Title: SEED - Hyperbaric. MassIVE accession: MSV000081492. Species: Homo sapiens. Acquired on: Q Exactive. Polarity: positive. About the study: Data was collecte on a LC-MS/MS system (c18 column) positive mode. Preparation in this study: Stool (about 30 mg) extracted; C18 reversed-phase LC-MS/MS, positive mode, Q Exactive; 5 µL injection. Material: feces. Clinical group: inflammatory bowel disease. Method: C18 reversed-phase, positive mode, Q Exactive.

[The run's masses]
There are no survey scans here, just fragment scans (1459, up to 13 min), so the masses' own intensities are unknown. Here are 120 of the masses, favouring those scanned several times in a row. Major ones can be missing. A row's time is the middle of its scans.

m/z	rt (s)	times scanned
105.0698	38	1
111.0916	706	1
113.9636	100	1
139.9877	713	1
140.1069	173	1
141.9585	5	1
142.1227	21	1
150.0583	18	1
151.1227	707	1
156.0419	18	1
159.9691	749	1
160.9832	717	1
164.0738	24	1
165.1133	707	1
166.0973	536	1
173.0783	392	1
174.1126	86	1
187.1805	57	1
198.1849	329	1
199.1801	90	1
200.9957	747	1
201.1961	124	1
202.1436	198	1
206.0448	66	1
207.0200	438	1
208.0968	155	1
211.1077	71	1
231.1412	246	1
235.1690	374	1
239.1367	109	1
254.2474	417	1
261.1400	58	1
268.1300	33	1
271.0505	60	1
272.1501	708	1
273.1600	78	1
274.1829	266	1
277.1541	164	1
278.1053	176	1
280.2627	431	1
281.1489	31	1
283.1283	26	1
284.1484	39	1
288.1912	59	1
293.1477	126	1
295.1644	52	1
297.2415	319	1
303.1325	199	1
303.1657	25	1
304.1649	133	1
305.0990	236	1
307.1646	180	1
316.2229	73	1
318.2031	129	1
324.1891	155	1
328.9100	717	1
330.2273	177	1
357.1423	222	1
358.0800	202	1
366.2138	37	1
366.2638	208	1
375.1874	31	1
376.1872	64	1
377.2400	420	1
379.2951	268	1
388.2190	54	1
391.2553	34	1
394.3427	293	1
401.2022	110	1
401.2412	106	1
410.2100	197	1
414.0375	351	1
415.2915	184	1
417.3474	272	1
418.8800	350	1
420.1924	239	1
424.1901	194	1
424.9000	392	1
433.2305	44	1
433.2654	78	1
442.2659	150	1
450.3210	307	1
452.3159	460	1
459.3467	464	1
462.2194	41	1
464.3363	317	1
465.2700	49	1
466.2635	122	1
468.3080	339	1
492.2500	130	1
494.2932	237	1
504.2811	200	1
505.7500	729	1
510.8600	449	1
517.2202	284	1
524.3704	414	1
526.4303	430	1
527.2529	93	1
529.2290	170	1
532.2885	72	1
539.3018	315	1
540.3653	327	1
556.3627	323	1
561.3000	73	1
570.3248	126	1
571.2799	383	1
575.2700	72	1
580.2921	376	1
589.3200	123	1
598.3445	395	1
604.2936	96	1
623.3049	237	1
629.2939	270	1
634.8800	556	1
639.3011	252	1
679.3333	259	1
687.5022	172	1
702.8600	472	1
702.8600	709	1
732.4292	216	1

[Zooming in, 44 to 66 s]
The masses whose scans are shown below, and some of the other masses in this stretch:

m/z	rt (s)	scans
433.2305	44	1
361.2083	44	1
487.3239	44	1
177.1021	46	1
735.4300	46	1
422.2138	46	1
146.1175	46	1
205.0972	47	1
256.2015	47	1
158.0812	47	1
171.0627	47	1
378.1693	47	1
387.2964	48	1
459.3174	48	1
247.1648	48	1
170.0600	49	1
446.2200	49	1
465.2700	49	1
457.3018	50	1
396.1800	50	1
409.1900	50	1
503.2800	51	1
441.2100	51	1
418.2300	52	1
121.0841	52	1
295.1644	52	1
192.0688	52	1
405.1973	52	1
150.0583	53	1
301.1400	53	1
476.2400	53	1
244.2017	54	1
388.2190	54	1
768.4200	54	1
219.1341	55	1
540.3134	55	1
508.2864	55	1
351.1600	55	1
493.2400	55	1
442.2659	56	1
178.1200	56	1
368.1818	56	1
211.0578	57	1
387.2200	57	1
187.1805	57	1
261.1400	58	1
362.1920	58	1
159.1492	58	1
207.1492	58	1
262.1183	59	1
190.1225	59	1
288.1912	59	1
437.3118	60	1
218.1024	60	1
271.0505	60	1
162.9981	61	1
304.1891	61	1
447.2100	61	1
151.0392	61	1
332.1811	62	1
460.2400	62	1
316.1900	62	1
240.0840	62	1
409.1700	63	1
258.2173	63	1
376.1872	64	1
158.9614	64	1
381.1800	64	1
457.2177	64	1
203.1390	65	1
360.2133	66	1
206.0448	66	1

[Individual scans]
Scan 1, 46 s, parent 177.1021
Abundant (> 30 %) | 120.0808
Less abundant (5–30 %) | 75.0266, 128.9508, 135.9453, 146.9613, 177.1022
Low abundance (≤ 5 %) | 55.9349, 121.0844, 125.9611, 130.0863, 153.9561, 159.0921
Ion formula probably C10H13N2O+. May be an in-source fragment.
Assigned peaks:
  120.0808: C8H10N+
  177.1022: C10H13N2O+ precursor

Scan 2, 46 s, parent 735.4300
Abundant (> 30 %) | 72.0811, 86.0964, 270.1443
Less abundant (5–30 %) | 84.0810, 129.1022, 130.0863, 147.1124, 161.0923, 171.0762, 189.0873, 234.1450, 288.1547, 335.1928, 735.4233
Small ions: 171.0762 C7H11N2O3+, 161.0923 C6H13N2O3+, 147.1124 C6H15N2O2+, 130.0863 C6H12NO2+, 129.1022 C6H13N2O+, 86.0964 C5H12N+, 84.0810 C5H10N+, 72.0811 C4H10N+. Possible markers: 86.0964 (leucine or isoleucine immonium). No formula scored well. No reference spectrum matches.

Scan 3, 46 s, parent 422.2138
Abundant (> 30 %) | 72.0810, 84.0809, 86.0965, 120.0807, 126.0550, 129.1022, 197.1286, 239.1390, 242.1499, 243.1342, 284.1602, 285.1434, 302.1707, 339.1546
Ion formula probably C17H32N3O9+. This scan alone may not settle the call.
Assigned peaks:
  72.0810: C4H10N+
  84.0809: C5H10N+
  86.0965: C5H12N+
  120.0807: C8H10N+
  126.0550: C6H8NO2+
  129.1022: C6H13N2O+
  197.1286: C10H17N2O2+
  239.1390: C12H19N2O3+
  242.1499: C11H20N3O3+
  243.1342: C11H19N2O4+
  284.1602: C13H22N3O4+
  285.1434: C13H21N2O5+
  302.1707: C13H24N3O5+
  339.1546: C16H23N2O6+

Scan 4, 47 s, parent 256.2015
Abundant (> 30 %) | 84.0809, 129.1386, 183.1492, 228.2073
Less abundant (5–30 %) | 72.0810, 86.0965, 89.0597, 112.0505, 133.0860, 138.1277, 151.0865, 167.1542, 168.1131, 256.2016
Ion formula probably C13H26N3O2+.
Assigned peaks:
  72.0810: C4H10N+
  84.0809: C5H10N+
  86.0965: C5H12N+
  112.0505: C4H6N3O+
  129.1386: C7H17N2+
  138.1277: C9H16N+
  167.1542: C10H19N2+
  168.1131: C8H14N3O+
  183.1492: C10H19N2O+
  228.2073: C12H26N3O+
  256.2016: C13H26N3O2+ precursor

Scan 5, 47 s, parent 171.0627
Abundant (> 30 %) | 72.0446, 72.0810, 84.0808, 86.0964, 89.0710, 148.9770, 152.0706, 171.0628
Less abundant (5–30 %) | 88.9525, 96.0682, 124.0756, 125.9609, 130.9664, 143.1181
Small ions: 89.0710 C3H9N2O+. No formula scored well. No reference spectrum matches.

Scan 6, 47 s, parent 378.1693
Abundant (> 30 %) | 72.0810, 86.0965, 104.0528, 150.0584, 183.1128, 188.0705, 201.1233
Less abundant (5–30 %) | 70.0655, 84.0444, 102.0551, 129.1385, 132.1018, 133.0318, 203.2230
[M+H]+ of C15H27N3O6S; a weak lead is Glu-Val-Met, CSCCC(NC(=O)C(NC(=O)C(N)CCC(=O)O)C(C)C)C(=O)O or something close to it.
Assigned peaks:
  70.0655: C4H8N+
  72.0810: C4H10N+
  84.0444: C4H6NO+
  86.0965: C5H12N+
  102.0551: C4H8NO2+
  104.0528: C4H10NS+
  129.1385: C7H17N2+
  132.1018: C6H14NO2+
  133.0318: C5H9O2S+
  150.0584: C5H12NO2S+
  183.1128: C9H15N2O2+
  188.0705: C11H10NO2+
  201.1233: C9H17N2O3+

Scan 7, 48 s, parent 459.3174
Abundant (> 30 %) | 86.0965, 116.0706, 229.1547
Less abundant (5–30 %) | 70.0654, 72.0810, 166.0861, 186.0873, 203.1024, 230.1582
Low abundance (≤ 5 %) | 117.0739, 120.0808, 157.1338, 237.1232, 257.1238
Ion formula probably C22H43N4O6+. The call may need more than this one scan.
Assigned peaks:
  70.0654: C4H8N+
  72.0810: C4H10N+
  86.0965: C5H12N+
  116.0706: C5H10NO2+
  120.0808: C8H10N+
  166.0861: C9H12NO2+
  186.0873: C7H12N3O3+
  203.1024: C8H15N2O4+
  229.1547: C11H21N2O3+
  237.1232: C12H17N2O3+
  257.1238: C10H17N4O4+

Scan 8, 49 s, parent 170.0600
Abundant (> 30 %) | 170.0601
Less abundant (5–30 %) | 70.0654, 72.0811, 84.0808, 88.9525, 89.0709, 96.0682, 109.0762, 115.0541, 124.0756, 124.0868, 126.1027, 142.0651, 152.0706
Ion formula probably C11H8NO+. This scan alone may not settle the call.

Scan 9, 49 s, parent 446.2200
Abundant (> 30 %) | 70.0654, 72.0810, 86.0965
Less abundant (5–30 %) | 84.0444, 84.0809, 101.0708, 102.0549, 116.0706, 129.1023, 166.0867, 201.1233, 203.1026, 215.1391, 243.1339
Small ions: 166.0867 C9H12NO2+, 129.1023 C6H13N2O+, 116.0706 C5H10NO2+, 102.0549 C4H8NO2+, 101.0708 C4H9N2O+, 86.0965 C5H12N+, 84.0809 C5H10N+, 84.0444 C4H6NO+, 72.0810 C4H10N+, 70.0654 C4H8N+. Possible markers: 86.0965 (leucine or isoleucine immonium), 84.0809 (lysine or pipecolate immonium), 84.0444 (glutamate or glutamine fragment). No formula scored well. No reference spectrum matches.

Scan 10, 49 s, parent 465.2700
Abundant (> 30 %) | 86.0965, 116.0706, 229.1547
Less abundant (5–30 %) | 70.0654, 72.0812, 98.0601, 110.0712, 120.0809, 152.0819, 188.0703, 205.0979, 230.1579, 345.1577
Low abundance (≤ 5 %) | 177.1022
Small ions: 152.0819 C7H10N3O+, 120.0809 C8H10N+, 116.0706 C5H10NO2+, 110.0712 C5H8N3+, 98.0601 C5H8NO+, 86.0965 C5H12N+, 72.0812 C4H10N+, 70.0654 C4H8N+. Possible markers: 86.0965 (leucine or isoleucine immonium), 70.0654 (proline immonium). Ranked ion formulas (unconfirmed): C23H37N4O6+ 0.35. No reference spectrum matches.

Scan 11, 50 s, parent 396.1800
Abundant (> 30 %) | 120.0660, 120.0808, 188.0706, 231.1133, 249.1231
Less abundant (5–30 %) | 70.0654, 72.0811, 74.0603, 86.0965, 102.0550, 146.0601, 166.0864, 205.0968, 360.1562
Ion formula probably C15H30N3O7S+. Another ion of the same compound would help confirm this.
Assigned peaks:
  70.0654: C4H8N+
  72.0811: C4H10N+
  74.0603: C3H8NO+
  86.0965: C5H12N+
  102.0550: C4H8NO2+
  120.0660: C4H10NO3+
  120.0808: C8H10N+
  146.0601: C9H8NO+
  166.0864: C9H12NO2+
  188.0706: C11H10NO2+
  205.0968: C11H13N2O2+
  231.1133: C13H15N2O2+
  249.1231: C13H17N2O3+

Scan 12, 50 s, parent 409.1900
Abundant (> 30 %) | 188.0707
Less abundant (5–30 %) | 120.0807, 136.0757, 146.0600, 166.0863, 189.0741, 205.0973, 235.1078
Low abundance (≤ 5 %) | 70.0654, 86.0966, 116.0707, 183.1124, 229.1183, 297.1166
Small ions: 136.0757 C8H10NO+, 120.0807 C8H10N+. Ranked ion formulas (unconfirmed): C19H29N4O4S+ 0.42. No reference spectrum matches.

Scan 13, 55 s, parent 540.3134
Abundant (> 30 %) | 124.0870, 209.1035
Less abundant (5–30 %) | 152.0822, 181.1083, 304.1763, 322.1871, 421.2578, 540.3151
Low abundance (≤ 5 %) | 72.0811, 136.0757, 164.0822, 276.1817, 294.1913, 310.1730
Likely formula C24H41N7O7 ([M+H]+, ion C24H42N7O7+).
Assigned peaks:
  124.0870: C6H10N3+
  136.0757: C8H10NO+
  152.0822: C7H10N3O+
  181.1083: C8H13N4O+
  209.1035: C9H13N4O2+
  276.1817: C14H22N5O+
  540.3151: C24H42N7O7+ precursor

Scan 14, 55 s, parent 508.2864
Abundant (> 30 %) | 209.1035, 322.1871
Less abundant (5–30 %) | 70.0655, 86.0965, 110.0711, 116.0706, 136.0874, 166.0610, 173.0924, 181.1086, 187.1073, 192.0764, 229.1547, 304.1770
Likely formula C23H37N7O6 ([M+H]+, ion C23H38N7O6+). Likely class: Polypeptides.
Assigned peaks:
  70.0655: C4H8N+
  86.0965: C5H12N+
  110.0711: C5H8N3+
  116.0706: C5H10NO2+
  136.0874: C7H10N3+
  166.0610: C7H8N3O2+
  173.0924: C7H13N2O3+
  181.1086: C8H13N4O+
  187.1073: C8H15N2O3+
  192.0764: C9H10N3O2+
  209.1035: C9H13N4O2+
  229.1547: C11H21N2O3+
  304.1770: C15H22N5O2+
  322.1871: C15H24N5O3+

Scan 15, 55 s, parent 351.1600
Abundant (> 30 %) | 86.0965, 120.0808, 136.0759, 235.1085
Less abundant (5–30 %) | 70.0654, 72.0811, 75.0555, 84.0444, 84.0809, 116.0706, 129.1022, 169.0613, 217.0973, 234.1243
Small ions: 136.0759 C8H10NO+, 129.1022 C6H13N2O+, 120.0808 C8H10N+, 116.0706 C5H10NO2+, 86.0965 C5H12N+, 84.0809 C5H10N+, 84.0444 C4H6NO+, 75.0555 C2H7N2O+, 72.0811 C4H10N+, 70.0654 C4H8N+. Possible markers: 136.0759 (tyrosine immonium), 120.0808 (phenylalanine immonium), 86.0965 (leucine or isoleucine immonium). Ranked ion formulas (unconfirmed): C13H28N4O3PS+ 0.11. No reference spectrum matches.

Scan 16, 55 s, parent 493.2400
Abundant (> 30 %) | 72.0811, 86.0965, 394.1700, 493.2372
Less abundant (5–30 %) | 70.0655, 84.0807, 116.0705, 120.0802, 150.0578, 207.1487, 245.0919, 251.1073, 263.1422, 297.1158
Small ions: 120.0802 C8H10N+, 116.0705 C5H10NO2+, 86.0965 C5H12N+, 84.0807 C5H10N+, 72.0811 C4H10N+, 70.0655 C4H8N+. Possible markers: 86.0965 (leucine or isoleucine immonium), 70.0655 (proline immonium). No formula scored well. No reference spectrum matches.

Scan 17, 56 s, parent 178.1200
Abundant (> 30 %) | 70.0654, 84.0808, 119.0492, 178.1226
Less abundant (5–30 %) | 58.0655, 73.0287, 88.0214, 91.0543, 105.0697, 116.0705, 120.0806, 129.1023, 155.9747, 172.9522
Likely formula C11H15NO ([M+H]+, ion C11H16NO+).
Assigned peaks:
  58.0655: C3H8N+
  70.0654: C4H8N+
  84.0808: C5H10N+
  91.0543: C7H7+
  105.0697: C8H9+
  119.0492: C8H7O+
  120.0806: C8H10N+
  178.1226: C11H16NO+ precursor

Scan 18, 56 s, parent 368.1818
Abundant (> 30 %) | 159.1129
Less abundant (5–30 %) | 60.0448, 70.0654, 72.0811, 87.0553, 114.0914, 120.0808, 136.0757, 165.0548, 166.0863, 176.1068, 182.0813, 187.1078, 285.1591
[M+H]+ of C17H25N3O6; a weak lead is Ser-Val-Tyr, CC(C)C(NC(=O)C(N)CO)C(=O)NC(Cc1ccc(O)cc1)C(=O)O or something close to it.
Assigned peaks:
  60.0448: C2H6NO+
  70.0654: C4H8N+
  72.0811: C4H10N+
  87.0553: C3H7N2O+
  114.0914: C6H12NO+
  120.0808: C8H10N+
  136.0757: C8H10NO+
  159.1129: C7H15N2O2+
  165.0548: C9H9O3+
  166.0863: C9H12NO2+
  176.1068: C11H14NO+
  182.0813: C9H12NO3+
  187.1078: C8H15N2O3+
Possible structures for C17H25N3O6 [M+H]+ (probability):
  Ser-Val-Tyr, CC(C)C(NC(=O)C(N)CO)C(=O)NC(Cc1ccc(O)cc1)C(=O)O 0.28
  Val-Ser-Tyr, CC(C)C(N)C(=O)NC(CO)C(=O)NC(Cc1ccc(O)cc1)C(=O)O 0.05
  none of these 0.67

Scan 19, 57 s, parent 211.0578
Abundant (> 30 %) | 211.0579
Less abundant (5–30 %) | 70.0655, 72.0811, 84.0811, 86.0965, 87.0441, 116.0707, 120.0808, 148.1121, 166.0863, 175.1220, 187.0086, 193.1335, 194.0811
Small ions: 87.0441 C4H7O2+. No formula scored well. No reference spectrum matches.

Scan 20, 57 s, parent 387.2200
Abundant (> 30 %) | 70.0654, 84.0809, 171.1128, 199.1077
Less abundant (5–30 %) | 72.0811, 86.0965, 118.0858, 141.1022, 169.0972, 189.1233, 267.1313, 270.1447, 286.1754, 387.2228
Small ions: 171.1128 C8H15N2O2+, 169.0972 C8H13N2O2+, 141.1022 C7H13N2O+, 118.0858 C5H12NO2+, 86.0965 C5H12N+, 84.0809 C5H10N+, 72.0811 C4H10N+, 70.0654 C4H8N+. Possible markers: 86.0965 (leucine or isoleucine immonium), 84.0809 (lysine or pipecolate immonium), 70.0654 (proline immonium). No formula scored well. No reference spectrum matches.

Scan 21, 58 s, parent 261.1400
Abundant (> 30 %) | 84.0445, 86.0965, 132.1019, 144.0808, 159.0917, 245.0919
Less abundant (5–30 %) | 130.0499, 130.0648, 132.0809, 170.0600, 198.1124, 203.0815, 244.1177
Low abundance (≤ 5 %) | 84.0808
Small ions: 144.0808 C10H10N+, 130.0648 C9H8N+, 86.0965 C5H12N+, 84.0445 C4H6NO+. Possible markers: 86.0965 (leucine or isoleucine immonium), 84.0445 (glutamate or glutamine fragment). No formula scored well. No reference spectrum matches.

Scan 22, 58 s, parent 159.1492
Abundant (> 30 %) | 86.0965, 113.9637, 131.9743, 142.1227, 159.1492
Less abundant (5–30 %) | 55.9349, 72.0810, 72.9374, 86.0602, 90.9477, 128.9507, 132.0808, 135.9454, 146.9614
[M+H]+ of C8H18N2O, probably C3:0 Cadaverine, CCC(=O)NCCCCCN. Much of the strong signal is not assigned to this ion.

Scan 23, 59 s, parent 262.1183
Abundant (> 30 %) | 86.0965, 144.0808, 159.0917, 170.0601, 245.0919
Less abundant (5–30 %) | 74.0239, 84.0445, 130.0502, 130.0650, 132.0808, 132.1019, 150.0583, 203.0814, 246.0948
[M+H]+ of C13H15N3O3; probably Trp-gly, NC(Cc1c[nH]c2ccccc12)C(=O)NCC(=O)O or a near isomer. Likely class: Carboxylic acids and derivatives.
Assigned peaks:
  74.0239: C2H4NO2+
  84.0445: C4H6NO+
  86.0965: C5H12N+
  130.0502: C5H8NO3+
  130.0650: C9H8N+
  132.0808: C9H10N+
  144.0808: C10H10N+
  159.0917: C10H11N2+
  170.0601: C11H8NO+
  203.0814: C11H11N2O2+
  245.0919: C13H13N2O3+

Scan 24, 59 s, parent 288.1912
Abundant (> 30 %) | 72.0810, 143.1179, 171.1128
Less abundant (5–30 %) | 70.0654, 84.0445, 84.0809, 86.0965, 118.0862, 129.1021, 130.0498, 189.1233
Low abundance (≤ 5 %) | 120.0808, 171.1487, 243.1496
[M+H]+ of C13H25N3O4; a weak lead is Val-Ala-Val, CC(NC(=O)C(N)C(C)C)C(=O)NC(C(=O)O)C(C)C or something close to it.
Assigned peaks:
  70.0654: C4H8N+
  72.0810: C4H10N+
  84.0445: C4H6NO+
  84.0809: C5H10N+
  86.0965: C5H12N+
  118.0862: C5H12NO2+
  120.0808: C8H10N+
  129.1021: C6H13N2O+
  130.0498: C5H8NO3+
  143.1179: C7H15N2O+
  171.1128: C8H15N2O2+
  171.1487: C9H19N2O+
  189.1233: C8H17N2O3+

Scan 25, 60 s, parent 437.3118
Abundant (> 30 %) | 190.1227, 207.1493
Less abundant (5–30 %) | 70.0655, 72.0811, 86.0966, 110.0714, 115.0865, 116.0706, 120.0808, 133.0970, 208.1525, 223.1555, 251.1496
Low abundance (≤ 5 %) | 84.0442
Ranked ion formulas (unconfirmed): C23H41N4O4+ 0.67. If right, neutral C23H40N4O4, [M+H]+. If C23H41N4O4+: fragment formulas: 251.1496 C12H19N4O2+, 223.1555 C11H19N4O+, 207.1493 C12H19N2O+, 190.1227 C12H16NO+, 133.0970 C5H13N2O2+, 120.0808 C8H10N+, 116.0706 C5H10NO2+, 115.0865 C5H11N2O+, 110.0714 C5H8N3+, 86.0966 C5H12N+, 84.0442 C4H6NO+, 72.0811 C4H10N+, 70.0655 C4H8N+. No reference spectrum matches.

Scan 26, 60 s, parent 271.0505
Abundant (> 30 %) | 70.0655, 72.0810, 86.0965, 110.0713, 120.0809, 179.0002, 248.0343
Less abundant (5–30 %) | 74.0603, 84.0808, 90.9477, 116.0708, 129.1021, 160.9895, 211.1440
Probably not a sample metabolite as such: iron adduct ion, FeC10H17NO4+.

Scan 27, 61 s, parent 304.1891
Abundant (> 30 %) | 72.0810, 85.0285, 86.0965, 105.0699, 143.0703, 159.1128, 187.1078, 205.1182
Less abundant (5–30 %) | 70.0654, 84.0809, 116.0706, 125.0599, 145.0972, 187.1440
Small ions: 143.0703 C7H11O3+, 125.0599 C7H9O2+, 116.0706 C5H10NO2+, 105.0699 C8H9+, 86.0965 C5H12N+, 85.0285 C4H5O2+, 84.0809 C5H10N+, 72.0810 C4H10N+, 70.0654 C4H8N+. Possible markers: 86.0965 (leucine or isoleucine immonium), 84.0809 (lysine or pipecolate immonium), 70.0654 (proline immonium). No formula scored well. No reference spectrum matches.

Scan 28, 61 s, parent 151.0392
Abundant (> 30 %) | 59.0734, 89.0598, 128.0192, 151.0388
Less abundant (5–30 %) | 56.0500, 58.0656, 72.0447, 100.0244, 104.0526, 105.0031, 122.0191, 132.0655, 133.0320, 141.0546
Small ions: 89.0598 C4H9O2+, 72.0447 C3H6NO+. Possible markers: 89.0598 (polyethylene glycol unit). No formula scored well. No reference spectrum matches.

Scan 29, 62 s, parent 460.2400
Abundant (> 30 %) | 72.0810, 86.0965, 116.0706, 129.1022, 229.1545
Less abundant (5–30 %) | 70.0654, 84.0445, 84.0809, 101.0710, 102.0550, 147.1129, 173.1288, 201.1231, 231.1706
Likely formula C19H33N5O8 ([M+H]+, ion C19H34N5O8+).
Assigned peaks:
  70.0654: C4H8N+
  72.0810: C4H10N+
  84.0445: C4H6NO+
  84.0809: C5H10N+
  86.0965: C5H12N+
  101.0710: C4H9N2O+
  102.0550: C4H8NO2+
  116.0706: C5H10NO2+
  129.1022: C6H13N2O+
  147.1129: C6H15N2O2+
  173.1288: C8H17N2O2+
  201.1231: C9H17N2O3+
  229.1545: C11H21N2O3+
  231.1706: C11H23N2O3+

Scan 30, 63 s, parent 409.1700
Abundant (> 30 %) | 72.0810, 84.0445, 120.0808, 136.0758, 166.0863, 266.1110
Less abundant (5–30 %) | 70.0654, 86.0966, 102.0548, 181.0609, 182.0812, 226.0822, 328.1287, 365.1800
Likely formula C18H24N4O7 ([M+H]+, ion C18H25N4O7+).
Assigned peaks:
  70.0654: C4H8N+
  72.0810: C4H10N+
  84.0445: C4H6NO+
  86.0966: C5H12N+
  102.0548: C4H8NO2+
  120.0808: C8H10N+
  136.0758: C8H10NO+
  166.0863: C9H12NO2+
  181.0609: C8H9N2O3+
  182.0812: C9H12NO3+
  226.0822: C9H12N3O4+
  328.1287: C17H18N3O4+

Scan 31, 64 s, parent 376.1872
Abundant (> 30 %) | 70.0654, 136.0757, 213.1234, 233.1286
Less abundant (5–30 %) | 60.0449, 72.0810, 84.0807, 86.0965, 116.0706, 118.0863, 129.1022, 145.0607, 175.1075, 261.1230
[M+H]+ of C19H25N3O5; a weak lead is Tyr-Pro-Pro, NC(Cc1ccc(O)cc1)C(=O)N1CCCC1C(=O)N1CCCC1C(=O)O or something close to it. Likely class: Polypeptides.
Assigned peaks:
  60.0449: C2H6NO+
  70.0654: C4H8N+
  72.0810: C4H10N+
  84.0807: C5H10N+
  86.0965: C5H12N+
  116.0706: C5H10NO2+
  118.0863: C5H12NO2+
  129.1022: C6H13N2O+
  136.0757: C8H10NO+
  145.0607: C5H9N2O3+
  175.1075: C7H15N2O3+
  213.1234: C10H17N2O3+
  233.1286: C13H17N2O2+
  261.1230: C14H17N2O3+

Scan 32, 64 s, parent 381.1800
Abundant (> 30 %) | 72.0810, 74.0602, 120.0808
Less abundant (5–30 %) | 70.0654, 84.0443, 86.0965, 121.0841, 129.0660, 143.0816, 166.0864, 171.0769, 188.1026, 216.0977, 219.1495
Ranked ion formulas (unconfirmed): C22H25N2O4+ 0.80; C14H29N4O6S+ 0.10. If right, neutral C22H24N2O4, [M+H]+. If C22H25N2O4+: fragment formulas: 219.1495 C13H19N2O+, 171.0769 C7H11N2O3+, 166.0864 C9H12NO2+, 143.0816 C6H11N2O2+, 129.0660 C5H9N2O2+, 120.0808 C8H10N+, 86.0965 C5H12N+, 84.0443 C4H6NO+, 74.0602 C3H8NO+, 72.0810 C4H10N+, 70.0654 C4H8N+. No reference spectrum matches.

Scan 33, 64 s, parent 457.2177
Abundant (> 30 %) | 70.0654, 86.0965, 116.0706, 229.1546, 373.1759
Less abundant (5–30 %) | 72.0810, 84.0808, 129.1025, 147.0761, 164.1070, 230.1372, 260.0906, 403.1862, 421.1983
Mass differences fit 2 H2O to 421.1983, 3 H2O to 403.1862. Ranked ion formulas (unconfirmed): C21H33N2O9+ 0.80. If right, neutral C21H32N2O9, [M+H]+. If C21H33N2O9+: assigned product ions: 421.1983 C21H29N2O7+, 403.1862 C21H27N2O6+, 373.1759 C20H25N2O5+, 229.1546 C11H21N2O3+, 164.1070 C10H14NO+, 147.0761 C5H11N2O3+, 129.1025 C6H13N2O+, 116.0706 C5H10NO2+, 86.0965 C5H12N+, 84.0808 C5H10N+, 72.0810 C4H10N+, 70.0654 C4H8N+. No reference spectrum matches.

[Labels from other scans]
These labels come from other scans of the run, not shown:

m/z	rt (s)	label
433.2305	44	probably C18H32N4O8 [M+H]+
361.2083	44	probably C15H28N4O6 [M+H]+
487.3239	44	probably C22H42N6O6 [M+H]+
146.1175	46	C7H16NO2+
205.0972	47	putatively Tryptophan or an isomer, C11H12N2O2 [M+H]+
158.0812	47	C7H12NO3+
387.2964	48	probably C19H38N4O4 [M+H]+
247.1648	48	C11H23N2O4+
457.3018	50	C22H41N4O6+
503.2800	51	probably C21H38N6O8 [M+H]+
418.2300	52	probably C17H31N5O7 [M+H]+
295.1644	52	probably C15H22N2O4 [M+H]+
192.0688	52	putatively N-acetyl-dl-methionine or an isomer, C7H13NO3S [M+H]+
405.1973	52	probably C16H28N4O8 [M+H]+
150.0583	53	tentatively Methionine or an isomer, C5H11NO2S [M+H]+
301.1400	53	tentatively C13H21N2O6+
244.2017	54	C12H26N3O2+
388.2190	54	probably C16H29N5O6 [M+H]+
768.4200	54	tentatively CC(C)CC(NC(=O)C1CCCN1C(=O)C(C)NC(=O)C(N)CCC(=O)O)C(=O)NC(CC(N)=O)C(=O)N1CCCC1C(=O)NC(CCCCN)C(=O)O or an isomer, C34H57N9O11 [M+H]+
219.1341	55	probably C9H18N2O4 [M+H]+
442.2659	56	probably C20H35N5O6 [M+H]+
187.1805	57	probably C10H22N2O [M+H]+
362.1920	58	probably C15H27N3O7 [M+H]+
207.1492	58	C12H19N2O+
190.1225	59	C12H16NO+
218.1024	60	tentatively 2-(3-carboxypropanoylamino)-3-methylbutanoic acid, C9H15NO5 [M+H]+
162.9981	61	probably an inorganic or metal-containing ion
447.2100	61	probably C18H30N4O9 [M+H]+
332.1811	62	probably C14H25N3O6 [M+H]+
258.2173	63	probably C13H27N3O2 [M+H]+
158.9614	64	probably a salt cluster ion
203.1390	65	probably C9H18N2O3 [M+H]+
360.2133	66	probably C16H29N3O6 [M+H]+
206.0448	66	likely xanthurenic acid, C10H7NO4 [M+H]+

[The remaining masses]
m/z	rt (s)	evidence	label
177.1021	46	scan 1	tentatively C10H13N2O+
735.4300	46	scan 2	not assigned
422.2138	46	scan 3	tentatively C17H32N3O9+
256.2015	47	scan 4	tentatively C13H26N3O2+
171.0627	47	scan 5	not assigned
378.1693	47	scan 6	tentatively Glu-Val-Met or an isomer, C15H27N3O6S [M+H]+
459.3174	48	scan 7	tentatively C22H43N4O6+
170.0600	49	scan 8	tentatively C11H8NO+
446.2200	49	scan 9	not assigned
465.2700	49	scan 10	not assigned
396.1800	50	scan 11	tentatively C15H30N3O7S+
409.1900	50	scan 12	not assigned
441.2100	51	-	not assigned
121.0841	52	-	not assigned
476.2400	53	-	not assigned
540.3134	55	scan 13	probably C24H41N7O7 [M+H]+
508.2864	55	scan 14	probably C23H37N7O6 [M+H]+
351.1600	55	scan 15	not assigned
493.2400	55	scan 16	not assigned
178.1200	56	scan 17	probably C11H15NO [M+H]+
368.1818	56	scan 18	tentatively Ser-Val-Tyr or an isomer, C17H25N3O6 [M+H]+
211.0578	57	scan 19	not assigned
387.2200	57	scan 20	not assigned
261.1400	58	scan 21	not assigned
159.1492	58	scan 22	likely C3:0 Cadaverine, C8H18N2O [M+H]+ (the spectrum may be mixed)
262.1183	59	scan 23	likely Trp-gly or an isomer, C13H15N3O3 [M+H]+
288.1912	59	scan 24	tentatively Val-Ala-Val or an isomer, C13H25N3O4 [M+H]+
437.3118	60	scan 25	not assigned
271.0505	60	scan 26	probably an iron adduct ion
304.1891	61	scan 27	not assigned
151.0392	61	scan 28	not assigned
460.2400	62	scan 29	probably C19H33N5O8 [M+H]+
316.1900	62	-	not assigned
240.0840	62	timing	probably [M+Na]+ of the molecule that gives 218.1024 (C9H15NO5)
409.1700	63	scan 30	probably C18H24N4O7 [M+H]+
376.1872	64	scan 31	tentatively Tyr-Pro-Pro or an isomer, C19H25N3O5 [M+H]+
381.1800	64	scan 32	not assigned
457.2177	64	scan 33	not assigned

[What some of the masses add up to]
- At 60 s, 2 masses probably come from one molecule, tentatively 2-(3-carboxypropanoylamino)-3-methylbutanoic acid (C9H15NO5): 218.1024 [M+H]+ and 240.0840 [M+Na]+.